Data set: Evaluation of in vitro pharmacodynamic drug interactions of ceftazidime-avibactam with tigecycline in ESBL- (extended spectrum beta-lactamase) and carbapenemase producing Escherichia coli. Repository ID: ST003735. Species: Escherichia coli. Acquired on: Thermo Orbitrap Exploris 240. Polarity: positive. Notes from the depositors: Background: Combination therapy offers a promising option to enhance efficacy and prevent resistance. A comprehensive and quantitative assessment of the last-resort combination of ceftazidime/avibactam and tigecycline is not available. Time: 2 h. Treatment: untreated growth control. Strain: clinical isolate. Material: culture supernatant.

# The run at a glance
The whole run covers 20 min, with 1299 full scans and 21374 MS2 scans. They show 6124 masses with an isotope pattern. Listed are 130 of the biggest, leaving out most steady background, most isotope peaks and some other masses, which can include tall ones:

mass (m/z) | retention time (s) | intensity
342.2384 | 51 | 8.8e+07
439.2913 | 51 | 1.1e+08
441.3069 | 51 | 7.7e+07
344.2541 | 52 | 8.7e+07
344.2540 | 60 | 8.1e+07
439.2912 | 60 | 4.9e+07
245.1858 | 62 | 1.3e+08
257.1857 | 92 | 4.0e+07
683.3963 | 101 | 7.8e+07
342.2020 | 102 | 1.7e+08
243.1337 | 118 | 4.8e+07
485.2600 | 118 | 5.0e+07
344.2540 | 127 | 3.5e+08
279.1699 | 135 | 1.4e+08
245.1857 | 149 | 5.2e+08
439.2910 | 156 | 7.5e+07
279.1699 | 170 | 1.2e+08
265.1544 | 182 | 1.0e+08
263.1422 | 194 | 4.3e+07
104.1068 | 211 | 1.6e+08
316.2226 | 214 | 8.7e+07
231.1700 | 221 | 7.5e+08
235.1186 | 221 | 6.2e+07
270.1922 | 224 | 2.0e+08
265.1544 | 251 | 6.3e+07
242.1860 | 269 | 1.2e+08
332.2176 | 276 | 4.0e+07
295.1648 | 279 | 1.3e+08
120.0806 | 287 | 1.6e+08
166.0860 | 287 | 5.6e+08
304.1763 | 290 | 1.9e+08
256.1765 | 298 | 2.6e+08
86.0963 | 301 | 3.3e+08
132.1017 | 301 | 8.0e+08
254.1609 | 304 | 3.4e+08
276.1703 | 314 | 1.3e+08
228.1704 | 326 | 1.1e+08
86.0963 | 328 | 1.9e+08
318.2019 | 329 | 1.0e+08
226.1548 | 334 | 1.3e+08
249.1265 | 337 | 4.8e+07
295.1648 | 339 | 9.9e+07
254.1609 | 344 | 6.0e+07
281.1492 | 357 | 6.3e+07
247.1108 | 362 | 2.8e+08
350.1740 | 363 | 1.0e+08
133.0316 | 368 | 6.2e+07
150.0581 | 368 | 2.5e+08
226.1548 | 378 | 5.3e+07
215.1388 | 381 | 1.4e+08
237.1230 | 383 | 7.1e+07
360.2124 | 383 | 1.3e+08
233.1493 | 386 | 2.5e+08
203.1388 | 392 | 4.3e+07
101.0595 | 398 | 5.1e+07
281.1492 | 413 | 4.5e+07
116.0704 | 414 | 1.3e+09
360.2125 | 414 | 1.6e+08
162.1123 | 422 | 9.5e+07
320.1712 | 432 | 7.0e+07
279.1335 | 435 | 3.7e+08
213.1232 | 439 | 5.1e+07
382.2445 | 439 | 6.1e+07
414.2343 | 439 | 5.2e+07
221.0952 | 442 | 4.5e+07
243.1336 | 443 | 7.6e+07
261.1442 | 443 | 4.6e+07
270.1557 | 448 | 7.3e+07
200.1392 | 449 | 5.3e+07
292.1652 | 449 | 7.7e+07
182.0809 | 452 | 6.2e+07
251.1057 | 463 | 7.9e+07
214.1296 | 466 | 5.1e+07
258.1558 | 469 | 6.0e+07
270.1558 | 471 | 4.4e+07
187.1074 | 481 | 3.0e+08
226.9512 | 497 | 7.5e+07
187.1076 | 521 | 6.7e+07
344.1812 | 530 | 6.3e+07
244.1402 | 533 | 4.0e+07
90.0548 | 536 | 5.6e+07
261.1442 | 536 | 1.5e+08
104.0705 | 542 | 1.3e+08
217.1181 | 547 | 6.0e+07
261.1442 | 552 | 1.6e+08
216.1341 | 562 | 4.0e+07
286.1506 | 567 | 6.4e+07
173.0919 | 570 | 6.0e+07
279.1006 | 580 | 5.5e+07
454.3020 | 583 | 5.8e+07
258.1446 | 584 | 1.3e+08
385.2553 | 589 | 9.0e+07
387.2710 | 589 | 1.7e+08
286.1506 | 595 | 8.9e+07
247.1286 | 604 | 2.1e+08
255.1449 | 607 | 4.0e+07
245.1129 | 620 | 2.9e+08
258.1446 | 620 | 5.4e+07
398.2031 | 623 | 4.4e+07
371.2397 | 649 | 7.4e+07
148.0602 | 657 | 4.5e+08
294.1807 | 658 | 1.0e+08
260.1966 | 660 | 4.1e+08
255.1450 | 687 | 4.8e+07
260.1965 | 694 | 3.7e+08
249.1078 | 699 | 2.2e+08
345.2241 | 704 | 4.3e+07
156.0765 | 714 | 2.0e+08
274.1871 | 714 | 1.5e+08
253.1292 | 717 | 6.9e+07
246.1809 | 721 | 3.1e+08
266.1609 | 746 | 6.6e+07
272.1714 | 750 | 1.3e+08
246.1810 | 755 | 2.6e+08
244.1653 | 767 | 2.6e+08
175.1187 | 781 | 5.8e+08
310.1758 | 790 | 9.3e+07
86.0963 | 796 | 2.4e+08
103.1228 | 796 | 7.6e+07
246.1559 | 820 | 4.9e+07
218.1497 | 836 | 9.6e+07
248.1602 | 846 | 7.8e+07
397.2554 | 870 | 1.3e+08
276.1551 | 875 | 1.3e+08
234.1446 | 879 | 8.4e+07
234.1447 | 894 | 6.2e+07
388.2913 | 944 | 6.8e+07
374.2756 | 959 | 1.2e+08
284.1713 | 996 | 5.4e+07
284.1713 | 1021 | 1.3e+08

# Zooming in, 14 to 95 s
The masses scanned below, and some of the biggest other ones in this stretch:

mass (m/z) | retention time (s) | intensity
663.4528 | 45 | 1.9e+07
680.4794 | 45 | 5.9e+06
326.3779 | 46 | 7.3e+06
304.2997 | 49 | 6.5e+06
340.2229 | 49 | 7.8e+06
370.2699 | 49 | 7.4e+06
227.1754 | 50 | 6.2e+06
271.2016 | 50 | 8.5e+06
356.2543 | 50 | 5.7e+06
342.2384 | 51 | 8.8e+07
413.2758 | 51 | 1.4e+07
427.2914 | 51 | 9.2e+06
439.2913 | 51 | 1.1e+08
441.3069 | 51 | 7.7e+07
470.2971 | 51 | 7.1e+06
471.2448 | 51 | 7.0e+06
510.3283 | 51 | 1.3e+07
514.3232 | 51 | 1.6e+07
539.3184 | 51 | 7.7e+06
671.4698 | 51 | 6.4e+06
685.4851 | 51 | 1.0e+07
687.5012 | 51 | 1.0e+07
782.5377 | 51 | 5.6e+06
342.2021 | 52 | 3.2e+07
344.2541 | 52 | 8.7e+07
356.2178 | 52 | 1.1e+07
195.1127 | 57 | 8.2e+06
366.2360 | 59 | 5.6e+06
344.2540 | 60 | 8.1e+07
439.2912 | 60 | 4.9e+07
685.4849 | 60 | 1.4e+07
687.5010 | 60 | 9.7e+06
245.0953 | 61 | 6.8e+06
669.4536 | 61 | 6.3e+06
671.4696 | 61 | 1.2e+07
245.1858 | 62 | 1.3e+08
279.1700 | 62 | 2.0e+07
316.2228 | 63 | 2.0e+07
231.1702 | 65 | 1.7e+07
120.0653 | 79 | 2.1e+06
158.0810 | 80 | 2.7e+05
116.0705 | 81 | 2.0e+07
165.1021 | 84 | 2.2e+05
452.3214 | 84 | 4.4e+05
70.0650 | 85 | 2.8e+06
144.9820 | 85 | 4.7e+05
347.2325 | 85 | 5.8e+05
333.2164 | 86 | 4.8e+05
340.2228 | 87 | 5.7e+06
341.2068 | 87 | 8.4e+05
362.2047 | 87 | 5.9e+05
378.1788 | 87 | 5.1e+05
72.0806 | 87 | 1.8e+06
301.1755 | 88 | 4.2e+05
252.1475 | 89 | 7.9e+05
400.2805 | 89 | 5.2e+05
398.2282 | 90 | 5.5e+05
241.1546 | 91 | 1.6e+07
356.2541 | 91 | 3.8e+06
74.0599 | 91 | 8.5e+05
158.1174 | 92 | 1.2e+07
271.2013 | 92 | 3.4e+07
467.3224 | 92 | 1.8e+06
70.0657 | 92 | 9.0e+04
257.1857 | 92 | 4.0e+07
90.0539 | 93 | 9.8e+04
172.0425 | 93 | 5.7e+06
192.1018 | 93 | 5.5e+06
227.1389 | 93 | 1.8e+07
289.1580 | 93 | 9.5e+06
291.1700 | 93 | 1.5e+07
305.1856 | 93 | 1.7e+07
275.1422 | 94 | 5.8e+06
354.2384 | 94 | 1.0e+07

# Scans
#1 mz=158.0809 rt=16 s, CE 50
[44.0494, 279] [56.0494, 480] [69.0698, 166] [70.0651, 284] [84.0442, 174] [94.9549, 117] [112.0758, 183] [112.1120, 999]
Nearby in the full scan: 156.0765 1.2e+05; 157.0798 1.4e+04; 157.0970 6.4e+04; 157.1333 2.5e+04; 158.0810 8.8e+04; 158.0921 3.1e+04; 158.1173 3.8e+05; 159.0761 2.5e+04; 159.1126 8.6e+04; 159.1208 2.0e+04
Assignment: C7H12NO3+; most likely C7H11NO3 as [M+H]+. No structure assigned. The spectrum may be mixed.
Fragment ions: 44.0494 = C2H6N+ | 56.0494 = C3H6N+ | 69.0698 = C5H9+ loss of C2H3NO3 | 70.0651 = C4H8N+ loss of C3H4O3 | 84.0442 = C4H6NO+ loss of C3H6O2 | 112.0758 = C6H10NO+ loss of CH2O2

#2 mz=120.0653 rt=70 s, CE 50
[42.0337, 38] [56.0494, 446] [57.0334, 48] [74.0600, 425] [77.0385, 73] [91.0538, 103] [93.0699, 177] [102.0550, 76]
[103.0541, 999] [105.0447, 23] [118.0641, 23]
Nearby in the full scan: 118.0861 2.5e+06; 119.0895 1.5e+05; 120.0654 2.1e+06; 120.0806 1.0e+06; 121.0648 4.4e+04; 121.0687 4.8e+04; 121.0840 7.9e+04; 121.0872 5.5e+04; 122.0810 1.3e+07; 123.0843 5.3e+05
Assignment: The ion is C4H10NO3+.

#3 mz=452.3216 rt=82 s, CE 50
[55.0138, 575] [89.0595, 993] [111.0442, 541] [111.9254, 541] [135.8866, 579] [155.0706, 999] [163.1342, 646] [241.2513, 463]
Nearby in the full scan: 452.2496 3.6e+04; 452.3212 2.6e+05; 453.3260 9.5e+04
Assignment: [M+NH4]+ of C22H42O8; best candidate, uncertain: Bis[2-(2-butoxyethoxy)ethyl] hexandioate, CCCCOCCOCCOC(=O)CCCCC(=O)OCCOCCOCCCC.

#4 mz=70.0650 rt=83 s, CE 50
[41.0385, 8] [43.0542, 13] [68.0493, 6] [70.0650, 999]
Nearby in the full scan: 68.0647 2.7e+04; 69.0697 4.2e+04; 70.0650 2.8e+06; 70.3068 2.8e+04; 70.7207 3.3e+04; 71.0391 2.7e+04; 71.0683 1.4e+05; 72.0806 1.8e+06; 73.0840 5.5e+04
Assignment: The ion is C4H8N+.
Fragment ions: 41.0385 = C3H5+ loss of CH3N | 43.0542 = C3H7+ loss of HCN | 70.0650 = C4H8N+ precursor

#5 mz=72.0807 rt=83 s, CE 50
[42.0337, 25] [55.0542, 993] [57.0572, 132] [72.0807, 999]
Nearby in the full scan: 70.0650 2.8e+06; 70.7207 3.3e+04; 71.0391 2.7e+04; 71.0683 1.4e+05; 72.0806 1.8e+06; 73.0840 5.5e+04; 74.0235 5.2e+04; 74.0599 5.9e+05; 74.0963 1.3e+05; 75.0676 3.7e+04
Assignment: The ion is C4H10N+.
Fragment ions: 55.0542 = C4H7+ loss of NH3 | 72.0807 = C4H10N+ precursor

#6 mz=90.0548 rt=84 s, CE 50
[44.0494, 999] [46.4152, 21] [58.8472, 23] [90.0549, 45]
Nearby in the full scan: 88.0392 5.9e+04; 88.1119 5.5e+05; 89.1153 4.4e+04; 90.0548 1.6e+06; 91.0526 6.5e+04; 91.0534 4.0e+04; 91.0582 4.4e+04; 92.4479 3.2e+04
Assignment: C3H8NO2+; most likely C3H7NO2 as [M+H]+. No structure assigned. A better scan would help confirm this.
Chance of each structure for C3H7NO2 [M+H]+: Alanine, CC(N)C(=O)O 0.31 | Sarcosine, CNCC(=O)O 0.04 | beta-Alanine, NCCC(=O)O 0.03 | none of these 0.62
Fragment ions: 44.0494 = C2H6N+ loss of CH2O2 | 90.0549 = C3H8NO2+ precursor

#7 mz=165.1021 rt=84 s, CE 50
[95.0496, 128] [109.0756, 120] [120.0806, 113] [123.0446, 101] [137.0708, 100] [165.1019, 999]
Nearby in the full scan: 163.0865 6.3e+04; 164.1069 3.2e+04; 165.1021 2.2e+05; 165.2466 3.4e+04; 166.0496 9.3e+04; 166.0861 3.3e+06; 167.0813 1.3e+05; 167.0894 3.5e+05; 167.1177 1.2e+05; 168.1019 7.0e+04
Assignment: C9H13N2O+; most likely C9H12N2O as [M+H]+. No structure assigned.
Chance of each structure for C9H12N2O [M+H]+: NC(=O)C(N)Cc1ccccc1 0.14 | 3-amino-5,6,7,8-tetrahydro-1H-quinolin-2-one, Nc1cc2c([nH]c1=O)CCCC2 0.07 | none of these 0.79
Fragment ions: 95.0496 = C6H7O+ loss of C3H6N2 | 109.0756 = C6H9N2+ loss of C3H4O | 120.0806 = C8H10N+ loss of CH3NO | 137.0708 = C7H9N2O+ loss of C2H4 | 165.1019 = C9H13N2O+ precursor

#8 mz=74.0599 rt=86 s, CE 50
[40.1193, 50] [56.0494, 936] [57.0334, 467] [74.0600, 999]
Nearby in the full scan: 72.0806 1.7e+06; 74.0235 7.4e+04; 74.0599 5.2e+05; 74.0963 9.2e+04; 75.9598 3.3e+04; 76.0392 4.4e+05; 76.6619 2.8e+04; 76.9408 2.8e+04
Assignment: C3H8NO+; most likely C3H7NO as [M+H]+. No structure assigned.
Chance of each structure for C3H7NO [M+H]+: Aminoacetone, CC(=O)CN 0.39 | Propanamide, CCC(N)=O 0.09 | 2-aminoprop-2-en-1-ol, C=C(N)CO 0.03 | none of these 0.49
Fragment ions: 56.0494 = C3H6N+ loss of H2O | 57.0334 = C3H5O+ loss of NH3 | 74.0600 = C3H8NO+ precursor

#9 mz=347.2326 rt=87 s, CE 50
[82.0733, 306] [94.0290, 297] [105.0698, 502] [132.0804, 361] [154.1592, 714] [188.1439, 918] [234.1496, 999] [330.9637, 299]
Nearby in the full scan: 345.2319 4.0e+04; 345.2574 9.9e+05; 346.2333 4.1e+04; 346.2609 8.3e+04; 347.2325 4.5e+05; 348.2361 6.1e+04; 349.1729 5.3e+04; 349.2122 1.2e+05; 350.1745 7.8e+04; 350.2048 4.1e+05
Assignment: C20H31N2O3+; most likely C20H30N2O3 as [M+H]+. No structure assigned. Likely class: Carboxylic acids and derivatives.
Fragment ions: 94.0290 = C5H4NO+ | 105.0698 = C8H9+ | 132.0804 = C9H10N+ | 154.1592 = C10H20N+ | 188.1439 = C13H18N+ | 234.1496 = C14H20NO2+

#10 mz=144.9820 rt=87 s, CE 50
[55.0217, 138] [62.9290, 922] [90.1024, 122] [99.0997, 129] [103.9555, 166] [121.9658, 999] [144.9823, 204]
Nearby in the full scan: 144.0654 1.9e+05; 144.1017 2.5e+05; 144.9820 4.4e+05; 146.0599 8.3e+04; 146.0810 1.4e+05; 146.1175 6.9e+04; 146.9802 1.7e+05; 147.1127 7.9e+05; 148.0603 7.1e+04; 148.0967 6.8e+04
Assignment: Reads as inorganic or metal-containing ion.

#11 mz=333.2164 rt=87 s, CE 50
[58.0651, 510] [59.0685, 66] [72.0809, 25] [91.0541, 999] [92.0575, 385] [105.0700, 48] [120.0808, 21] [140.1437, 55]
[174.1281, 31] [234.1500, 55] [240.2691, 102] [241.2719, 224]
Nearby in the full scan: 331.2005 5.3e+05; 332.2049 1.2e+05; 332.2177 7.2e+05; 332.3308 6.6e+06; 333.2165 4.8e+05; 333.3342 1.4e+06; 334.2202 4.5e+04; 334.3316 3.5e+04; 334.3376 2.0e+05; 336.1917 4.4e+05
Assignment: Ion formula probably C19H29N2O3+. The spectrum may be mixed.
Fragment ions: 58.0651 = C3H8N+ | 91.0541 = C7H7+ | 105.0700 = C8H9+ | 140.1437 = C9H18N+

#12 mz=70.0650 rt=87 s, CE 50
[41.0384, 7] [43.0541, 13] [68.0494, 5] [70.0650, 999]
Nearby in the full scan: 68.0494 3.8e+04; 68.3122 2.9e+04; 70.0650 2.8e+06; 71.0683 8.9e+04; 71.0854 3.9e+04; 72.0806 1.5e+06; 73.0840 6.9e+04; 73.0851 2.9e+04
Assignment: The ion is C4H8N+. May be an in-source fragment.
Fragment ions: 41.0384 = C3H5+ loss of CH3N | 43.0541 = C3H7+ loss of HCN | 70.0650 = C4H8N+ precursor

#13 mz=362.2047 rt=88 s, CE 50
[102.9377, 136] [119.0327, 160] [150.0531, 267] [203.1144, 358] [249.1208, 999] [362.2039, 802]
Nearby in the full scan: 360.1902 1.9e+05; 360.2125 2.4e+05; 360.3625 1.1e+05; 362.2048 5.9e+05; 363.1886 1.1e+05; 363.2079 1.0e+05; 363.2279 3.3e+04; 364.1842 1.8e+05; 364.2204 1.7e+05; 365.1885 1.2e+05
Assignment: Ion formula probably C17H29N3NaO4+.
Fragment ions: 150.0531 = C6H9NNaO2+ | 203.1144 = C10H16N2NaO+ | 249.1208 = C11H18N2NaO3+ | 362.2039 = C17H29N3NaO4+ precursor

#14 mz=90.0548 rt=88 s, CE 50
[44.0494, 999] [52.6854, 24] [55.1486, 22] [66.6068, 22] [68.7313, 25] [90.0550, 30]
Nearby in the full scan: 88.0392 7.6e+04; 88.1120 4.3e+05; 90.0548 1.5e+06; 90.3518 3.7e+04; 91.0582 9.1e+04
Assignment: The ion is C3H8NO2+. A better scan would help confirm this.
Chance of each structure for C3H7NO2 [M+H]+: Alanine, CC(N)C(=O)O 0.31 | none of these 0.69
Fragment ions: 44.0494 = C2H6N+ loss of CH2O2 | 90.0550 = C3H8NO2+ precursor

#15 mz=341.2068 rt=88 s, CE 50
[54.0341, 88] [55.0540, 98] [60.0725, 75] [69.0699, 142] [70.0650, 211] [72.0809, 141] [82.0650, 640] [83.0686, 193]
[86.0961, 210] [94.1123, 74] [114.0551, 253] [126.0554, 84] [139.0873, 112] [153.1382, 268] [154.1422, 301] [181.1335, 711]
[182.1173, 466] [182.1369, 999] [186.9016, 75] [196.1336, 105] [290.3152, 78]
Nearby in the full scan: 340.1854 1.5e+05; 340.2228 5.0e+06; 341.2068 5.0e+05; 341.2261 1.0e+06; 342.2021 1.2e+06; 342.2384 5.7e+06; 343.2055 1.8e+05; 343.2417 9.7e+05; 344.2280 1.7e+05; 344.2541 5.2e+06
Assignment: Ion formula probably C17H29N2O5+. Another ion of the same compound would help confirm this. The spectrum may be mixed.
Fragment ions: 54.0341 = C3H4N+ | 55.0540 = C4H7+ | 69.0699 = C5H9+ | 70.0650 = C4H8N+ | 72.0809 = C4H10N+ | 82.0650 = C5H8N+ | 86.0961 = C5H12N+ | 114.0551 = C5H8NO2+ | 126.0554 = C6H8NO2+ | 139.0873 = C7H11N2O+ | 153.1382 = C9H17N2+ | 181.1335 = C10H17N2O+ | 182.1173 = C10H16NO2+ | 196.1336 = C11H18NO2+

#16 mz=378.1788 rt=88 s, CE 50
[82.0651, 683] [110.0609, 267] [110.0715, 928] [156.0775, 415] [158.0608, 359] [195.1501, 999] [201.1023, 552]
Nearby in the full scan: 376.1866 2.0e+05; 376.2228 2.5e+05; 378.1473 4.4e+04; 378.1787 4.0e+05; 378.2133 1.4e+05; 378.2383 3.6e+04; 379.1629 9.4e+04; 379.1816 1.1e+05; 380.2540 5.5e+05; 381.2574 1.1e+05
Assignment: Comes out with scan 13, and together they fit one molecule, C17H29N3O4, as [M+Na]+ there and [M+K]+ here. The ion is then C17H29KN3O4+.
Fragment ions: 82.0651 = C5H8N+ | 110.0609 = C6H8NO+ | 110.0715 = C5H8N3+ | 158.0608 = C10H8NO+ | 195.1501 = C11H24K+ | 201.1023 = C12H13N2O+

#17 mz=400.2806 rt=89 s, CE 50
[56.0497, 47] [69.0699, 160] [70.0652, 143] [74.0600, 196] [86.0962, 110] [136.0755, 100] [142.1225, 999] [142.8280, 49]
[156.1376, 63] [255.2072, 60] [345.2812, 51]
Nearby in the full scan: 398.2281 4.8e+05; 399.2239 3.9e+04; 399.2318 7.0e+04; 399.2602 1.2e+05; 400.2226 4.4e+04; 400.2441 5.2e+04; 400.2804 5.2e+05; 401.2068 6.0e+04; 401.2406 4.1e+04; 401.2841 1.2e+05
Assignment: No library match. Ranked ion formulas (unconfirmed): C20H38N3O5+, score 0.76. If right, neutral C20H37N3O5, [M+H]+. Assuming C20H38N3O5+: fragments: 255.2072 C14H27N2O2+, 156.1376 C9H18NO+, 142.1225 C8H16NO+, 136.0755 C8H10NO+, 86.0962 C5H12N+, 74.0600 C3H8NO+, 70.0652 C4H8N+, 69.0699 C5H9+, 56.0497 C3H6N+.

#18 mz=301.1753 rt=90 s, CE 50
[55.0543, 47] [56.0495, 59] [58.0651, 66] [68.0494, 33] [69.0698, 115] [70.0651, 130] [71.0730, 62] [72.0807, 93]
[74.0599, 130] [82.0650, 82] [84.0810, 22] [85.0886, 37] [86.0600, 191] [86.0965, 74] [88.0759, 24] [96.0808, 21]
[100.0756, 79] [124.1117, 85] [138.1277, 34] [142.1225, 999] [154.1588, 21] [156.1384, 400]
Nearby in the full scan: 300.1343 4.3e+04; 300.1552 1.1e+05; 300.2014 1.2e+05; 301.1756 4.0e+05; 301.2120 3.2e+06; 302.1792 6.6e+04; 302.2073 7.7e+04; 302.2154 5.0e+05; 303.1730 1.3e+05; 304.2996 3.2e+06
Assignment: Ion formula probably C14H25N2O5+. Likely class: Carboxylic acids and derivatives. The spectrum may be mixed.
Fragment ions: 55.0543 = C4H7+ | 56.0495 = C3H6N+ | 58.0651 = C3H8N+ | 69.0698 = C5H9+ | 70.0651 = C4H8N+ | 72.0807 = C4H10N+ | 74.0599 = C3H8NO+ | 82.0650 = C5H8N+ | 86.0600 = C4H8NO+ | 86.0965 = C5H12N+ | 100.0756 = C5H10NO+ | 124.1117 = C8H14N+ | 142.1225 = C8H16NO+ | 156.1384 = C9H18NO+

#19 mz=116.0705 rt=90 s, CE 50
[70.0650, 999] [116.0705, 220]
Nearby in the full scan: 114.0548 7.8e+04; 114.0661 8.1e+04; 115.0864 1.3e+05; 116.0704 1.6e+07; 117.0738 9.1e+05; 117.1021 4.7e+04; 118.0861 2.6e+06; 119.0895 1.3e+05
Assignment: Proline, O=C(O)C1CCCN1; C5H9NO2, [M+H]+. No standard was run. Likely class: Carboxylic acids and derivatives. A better scan would help confirm this.
Chance of each structure for C5H9NO2 [M+H]+: Proline, O=C(O)C1CCCN1 0.90 | none of these 0.10
Fragment ions: 70.0650 = C4H8N+ pyrrolinium (proline/pyrrolidine immonium) | 116.0705 = C5H10NO2+ precursor

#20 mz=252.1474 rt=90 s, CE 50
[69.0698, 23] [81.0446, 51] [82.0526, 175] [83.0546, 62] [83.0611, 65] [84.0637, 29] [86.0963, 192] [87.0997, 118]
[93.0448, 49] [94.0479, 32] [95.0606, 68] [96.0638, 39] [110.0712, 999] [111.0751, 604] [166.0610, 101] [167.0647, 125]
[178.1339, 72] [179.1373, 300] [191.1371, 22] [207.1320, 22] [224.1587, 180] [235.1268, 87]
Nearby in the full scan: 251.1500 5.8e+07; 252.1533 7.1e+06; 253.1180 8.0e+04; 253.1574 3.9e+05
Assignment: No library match. No confident formula. Small ions: 110.0712 C5H8N3+, 95.0606 C5H7N2+, 86.0963 C5H12N+, 81.0446 C4H5N2+. The spectrum may be mixed.

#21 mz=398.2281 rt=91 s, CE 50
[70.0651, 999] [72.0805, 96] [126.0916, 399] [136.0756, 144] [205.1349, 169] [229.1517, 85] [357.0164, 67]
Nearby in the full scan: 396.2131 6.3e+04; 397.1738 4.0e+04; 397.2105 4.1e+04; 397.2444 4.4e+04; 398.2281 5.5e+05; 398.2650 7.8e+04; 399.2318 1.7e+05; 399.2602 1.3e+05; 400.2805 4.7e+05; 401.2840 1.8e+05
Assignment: Ion formula probably C19H32N3O6+.
Chance of each structure for C19H31N3O6 [M+H]+: CCCNC(=O)C1OC1C(=O)NC(C(=O)N1CCCC1C(=O)OC)C(C)CC 0.10 | none of these 0.90
Fragment ions: 70.0651 = C4H8N+ | 72.0805 = C4H10N+ | 126.0916 = C7H12NO+ | 136.0756 = C8H10NO+

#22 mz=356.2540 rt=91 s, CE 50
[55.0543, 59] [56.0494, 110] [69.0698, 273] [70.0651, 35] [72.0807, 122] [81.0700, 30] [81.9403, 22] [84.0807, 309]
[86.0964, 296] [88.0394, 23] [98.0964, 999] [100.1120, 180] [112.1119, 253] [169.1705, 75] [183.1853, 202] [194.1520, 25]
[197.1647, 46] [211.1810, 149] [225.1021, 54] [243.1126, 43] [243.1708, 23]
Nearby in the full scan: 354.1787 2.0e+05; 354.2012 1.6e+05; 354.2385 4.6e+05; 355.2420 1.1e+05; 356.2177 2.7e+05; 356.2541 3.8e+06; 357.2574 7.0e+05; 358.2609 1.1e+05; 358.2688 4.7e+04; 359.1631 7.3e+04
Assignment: C18H34N3O4+; most likely C18H33N3O4 as [M+H]+. No structure assigned. Likely class: Carboxylic acids and derivatives.
Fragment ions: 55.0543 = C4H7+ | 56.0494 = C3H6N+ | 69.0698 = C5H9+ | 72.0807 = C4H10N+ | 84.0807 = C5H10N+ | 86.0964 = C5H12N+ | 98.0964 = C6H12N+ | 100.1120 = C6H14N+ | 112.1119 = C7H14N+ | 169.1705 = C10H21N2+ | 183.1853 = C11H23N2+ | 197.1647 = C11H21N2O+ | 211.1810 = C12H23N2O+

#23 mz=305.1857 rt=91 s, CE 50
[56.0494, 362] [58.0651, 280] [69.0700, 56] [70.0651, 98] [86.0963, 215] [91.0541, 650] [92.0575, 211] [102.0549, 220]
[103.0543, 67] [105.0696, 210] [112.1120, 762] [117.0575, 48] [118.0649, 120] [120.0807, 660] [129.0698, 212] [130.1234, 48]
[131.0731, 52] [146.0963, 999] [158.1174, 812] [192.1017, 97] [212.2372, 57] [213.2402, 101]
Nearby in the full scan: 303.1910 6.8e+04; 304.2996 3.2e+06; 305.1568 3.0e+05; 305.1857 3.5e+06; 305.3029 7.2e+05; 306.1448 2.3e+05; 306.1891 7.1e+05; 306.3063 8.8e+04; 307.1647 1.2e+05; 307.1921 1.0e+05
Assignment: Ion formula probably C17H25N2O3+. Likely class: Carboxylic acids and derivatives.
Chance of each structure: Ethylaminobenzylmethylcarbonyl group, CCCCC(C(=O)O)N1CCNC(Cc2ccccc2)C1=O as [M+H]+ 0.22 | CC(C)CC(NCCNC(Cc1ccccc1)C(=O)O)C(=O)O as [M+H-H2O]+ (in silico) 0.04 | none of these 0.74
Fragment ions: 56.0494 = C3H6N+ | 58.0651 = C3H8N+ | 69.0700 = C5H9+ | 70.0651 = C4H8N+ | 86.0963 = C5H12N+ | 91.0541 = C7H7+ | 102.0549 = C4H8NO2+ | 103.0543 = C8H7+ | 105.0696 = C8H9+ | 112.1120 = C7H14N+ | 118.0649 = C8H8N+ | 120.0807 = C8H10N+ | 129.0698 = C10H9+ | 130.1234 = C7H16NO+ | 146.0963 = C10H12N+ | 158.1174 = C8H16NO2+ | 192.1017 = C11H14NO2+

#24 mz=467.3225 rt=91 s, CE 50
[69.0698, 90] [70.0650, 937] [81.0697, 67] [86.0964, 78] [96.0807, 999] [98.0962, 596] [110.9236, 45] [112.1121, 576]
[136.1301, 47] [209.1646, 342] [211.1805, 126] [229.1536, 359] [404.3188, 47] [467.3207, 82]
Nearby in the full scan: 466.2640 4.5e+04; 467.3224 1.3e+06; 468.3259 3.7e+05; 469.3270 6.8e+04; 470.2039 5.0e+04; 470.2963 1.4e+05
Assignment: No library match. Ranked ion formulas (unconfirmed): C24H43N4O5+, score 0.84. If right, neutral C24H42N4O5, [M+H]+. Assuming C24H43N4O5+: assigned product ions: 229.1536 C11H21N2O3+, 211.1805 C12H23N2O+, 209.1646 C12H21N2O+, 112.1121 C7H14N+, 98.0962 C6H12N+, 96.0807 C6H10N+, 86.0964 C5H12N+, 81.0697 C6H9+, 70.0650 C4H8N+, 69.0698 C5H9+.

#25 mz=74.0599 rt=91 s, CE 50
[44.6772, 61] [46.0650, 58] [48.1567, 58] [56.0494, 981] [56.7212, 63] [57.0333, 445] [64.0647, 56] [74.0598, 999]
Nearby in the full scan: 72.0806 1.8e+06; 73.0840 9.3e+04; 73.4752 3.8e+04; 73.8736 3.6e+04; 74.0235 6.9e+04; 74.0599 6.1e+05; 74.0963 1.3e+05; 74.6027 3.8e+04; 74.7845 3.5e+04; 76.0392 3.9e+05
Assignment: C3H8NO+; most likely C3H7NO as [M+H]+. No structure assigned.
Chance of each structure for C3H7NO [M+H]+: Aminoacetone, CC(=O)CN 0.39 | Propanamide, CCC(N)=O 0.09 | 2-aminoprop-2-en-1-ol, C=C(N)CO 0.03 | none of these 0.49
Fragment ions: 46.0650 = C2H8N+ loss of CO | 56.0494 = C3H6N+ loss of H2O | 57.0333 = C3H5O+ loss of NH3 | 74.0598 = C3H8NO+ precursor

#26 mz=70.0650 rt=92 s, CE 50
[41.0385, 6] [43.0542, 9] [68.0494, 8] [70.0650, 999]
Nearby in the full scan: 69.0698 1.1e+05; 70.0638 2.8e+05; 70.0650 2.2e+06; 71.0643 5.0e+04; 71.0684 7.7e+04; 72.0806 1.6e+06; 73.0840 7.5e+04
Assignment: The ion is C4H8N+.
Fragment ions: 41.0385 = C3H5+ loss of CH3N | 43.0542 = C3H7+ loss of HCN | 70.0650 = C4H8N+ precursor

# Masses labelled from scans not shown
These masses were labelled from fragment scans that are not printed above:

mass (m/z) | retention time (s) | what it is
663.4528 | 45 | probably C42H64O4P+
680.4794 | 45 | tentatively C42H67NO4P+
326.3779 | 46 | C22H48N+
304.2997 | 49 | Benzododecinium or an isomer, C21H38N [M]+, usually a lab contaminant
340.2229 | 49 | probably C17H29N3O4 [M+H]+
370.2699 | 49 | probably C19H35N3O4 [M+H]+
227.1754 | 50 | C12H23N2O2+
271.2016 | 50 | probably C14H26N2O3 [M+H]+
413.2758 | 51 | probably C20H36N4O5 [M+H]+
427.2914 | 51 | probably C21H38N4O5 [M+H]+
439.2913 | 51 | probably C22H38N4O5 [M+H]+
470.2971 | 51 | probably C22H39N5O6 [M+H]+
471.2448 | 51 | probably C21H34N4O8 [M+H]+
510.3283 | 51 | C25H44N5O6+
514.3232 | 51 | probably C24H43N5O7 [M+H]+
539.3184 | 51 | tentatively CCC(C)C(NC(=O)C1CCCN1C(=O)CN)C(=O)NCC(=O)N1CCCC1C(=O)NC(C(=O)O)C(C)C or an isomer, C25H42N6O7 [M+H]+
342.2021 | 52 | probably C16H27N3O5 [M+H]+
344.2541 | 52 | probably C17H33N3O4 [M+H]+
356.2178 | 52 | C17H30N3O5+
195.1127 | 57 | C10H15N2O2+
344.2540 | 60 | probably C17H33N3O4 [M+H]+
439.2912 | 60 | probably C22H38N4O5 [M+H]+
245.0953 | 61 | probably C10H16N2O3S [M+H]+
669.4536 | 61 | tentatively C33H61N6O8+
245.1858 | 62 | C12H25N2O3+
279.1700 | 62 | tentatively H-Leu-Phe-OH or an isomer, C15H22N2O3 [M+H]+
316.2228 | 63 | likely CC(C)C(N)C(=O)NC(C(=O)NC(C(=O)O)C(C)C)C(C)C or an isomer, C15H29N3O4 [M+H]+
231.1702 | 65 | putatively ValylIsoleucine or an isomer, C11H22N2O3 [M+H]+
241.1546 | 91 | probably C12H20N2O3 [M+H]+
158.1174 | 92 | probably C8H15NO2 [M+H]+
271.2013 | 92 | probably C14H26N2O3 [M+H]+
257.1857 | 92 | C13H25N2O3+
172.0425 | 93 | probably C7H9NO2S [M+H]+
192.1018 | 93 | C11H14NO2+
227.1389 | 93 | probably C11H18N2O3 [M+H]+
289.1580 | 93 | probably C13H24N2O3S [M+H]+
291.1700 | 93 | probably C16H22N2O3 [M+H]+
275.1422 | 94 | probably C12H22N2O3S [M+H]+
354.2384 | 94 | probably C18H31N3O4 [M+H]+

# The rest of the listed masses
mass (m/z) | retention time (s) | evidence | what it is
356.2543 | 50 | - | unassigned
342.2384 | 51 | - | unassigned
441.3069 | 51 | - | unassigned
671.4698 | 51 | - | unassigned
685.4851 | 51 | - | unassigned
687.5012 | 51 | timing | probably [2M+H]+ of the molecule that gives 344.2541 (C17H33N3O4)
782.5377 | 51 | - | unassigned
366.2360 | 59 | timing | probably [M+Na]+ of the molecule that gives 344.2540 (C17H33N3O4)
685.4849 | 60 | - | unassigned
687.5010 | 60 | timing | probably [2M+H]+ of the molecule that gives 344.2540 (C17H33N3O4)
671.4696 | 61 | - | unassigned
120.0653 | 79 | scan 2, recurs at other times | probably C4H10NO3+ (perhaps background, or a peak's tail)
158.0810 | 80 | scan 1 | probably C7H11NO3 [M+H]+ (the spectrum may be mixed)
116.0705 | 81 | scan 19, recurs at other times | likely Proline, C5H9NO2 [M+H]+ (perhaps background, or a peak's tail)
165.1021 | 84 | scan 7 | probably C9H12N2O [M+H]+
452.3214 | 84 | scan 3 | tentatively Bis[2-(2-butoxyethoxy)ethyl] hexandioate, C22H42O8 [M+NH4]+, usually a lab contaminant
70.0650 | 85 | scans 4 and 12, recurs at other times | C4H8N+ (perhaps background, or a peak's tail)
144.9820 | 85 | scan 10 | probably an inorganic or metal-containing ion
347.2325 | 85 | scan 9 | probably C20H30N2O3 [M+H]+
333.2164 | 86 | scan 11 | tentatively C19H29N2O3+ (the spectrum may be mixed)
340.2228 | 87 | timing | probably [M+H]+ of the molecule that gives 378.1788 (C17H29N3O4)
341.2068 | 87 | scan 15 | tentatively C17H29N2O5+ (the spectrum may be mixed)
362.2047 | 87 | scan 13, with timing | probably [M+Na]+ of the molecule that gives 378.1788 (C17H29N3O4)
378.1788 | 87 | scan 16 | probably C17H29N3O4 [M+K]+
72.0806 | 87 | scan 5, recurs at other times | C4H10N+ (perhaps background, or a peak's tail)
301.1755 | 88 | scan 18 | tentatively C14H25N2O5+ (the spectrum may be mixed)
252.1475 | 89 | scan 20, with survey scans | probably an isotope peak of 251.1500
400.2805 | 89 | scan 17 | unassigned
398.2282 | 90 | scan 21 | tentatively C19H32N3O6+
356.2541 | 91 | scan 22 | probably C18H33N3O4 [M+H]+
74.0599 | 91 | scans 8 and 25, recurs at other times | probably C3H7NO [M+H]+ (perhaps background, or a peak's tail)
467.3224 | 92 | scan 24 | unassigned
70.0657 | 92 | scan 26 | C4H8N+
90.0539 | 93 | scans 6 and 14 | probably C3H7NO2 [M+H]+
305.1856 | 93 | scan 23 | tentatively C17H25N2O3+

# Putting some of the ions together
- At 52 s, 2 masses probably come from one molecule, C17H33N3O4: 344.2541 [M+H]+ and 687.5012 [2M+H]+.
- At 60 s, 3 masses probably come from one molecule, C17H33N3O4: 344.2540 [M+H]+, 366.2360 [M+Na]+ and 687.5010 [2M+H]+.
- At 87 s, 3 masses probably come from one molecule, C17H29N3O4: 378.1788 [M+K]+, 340.2228 [M+H]+ and 362.2047 [M+Na]+.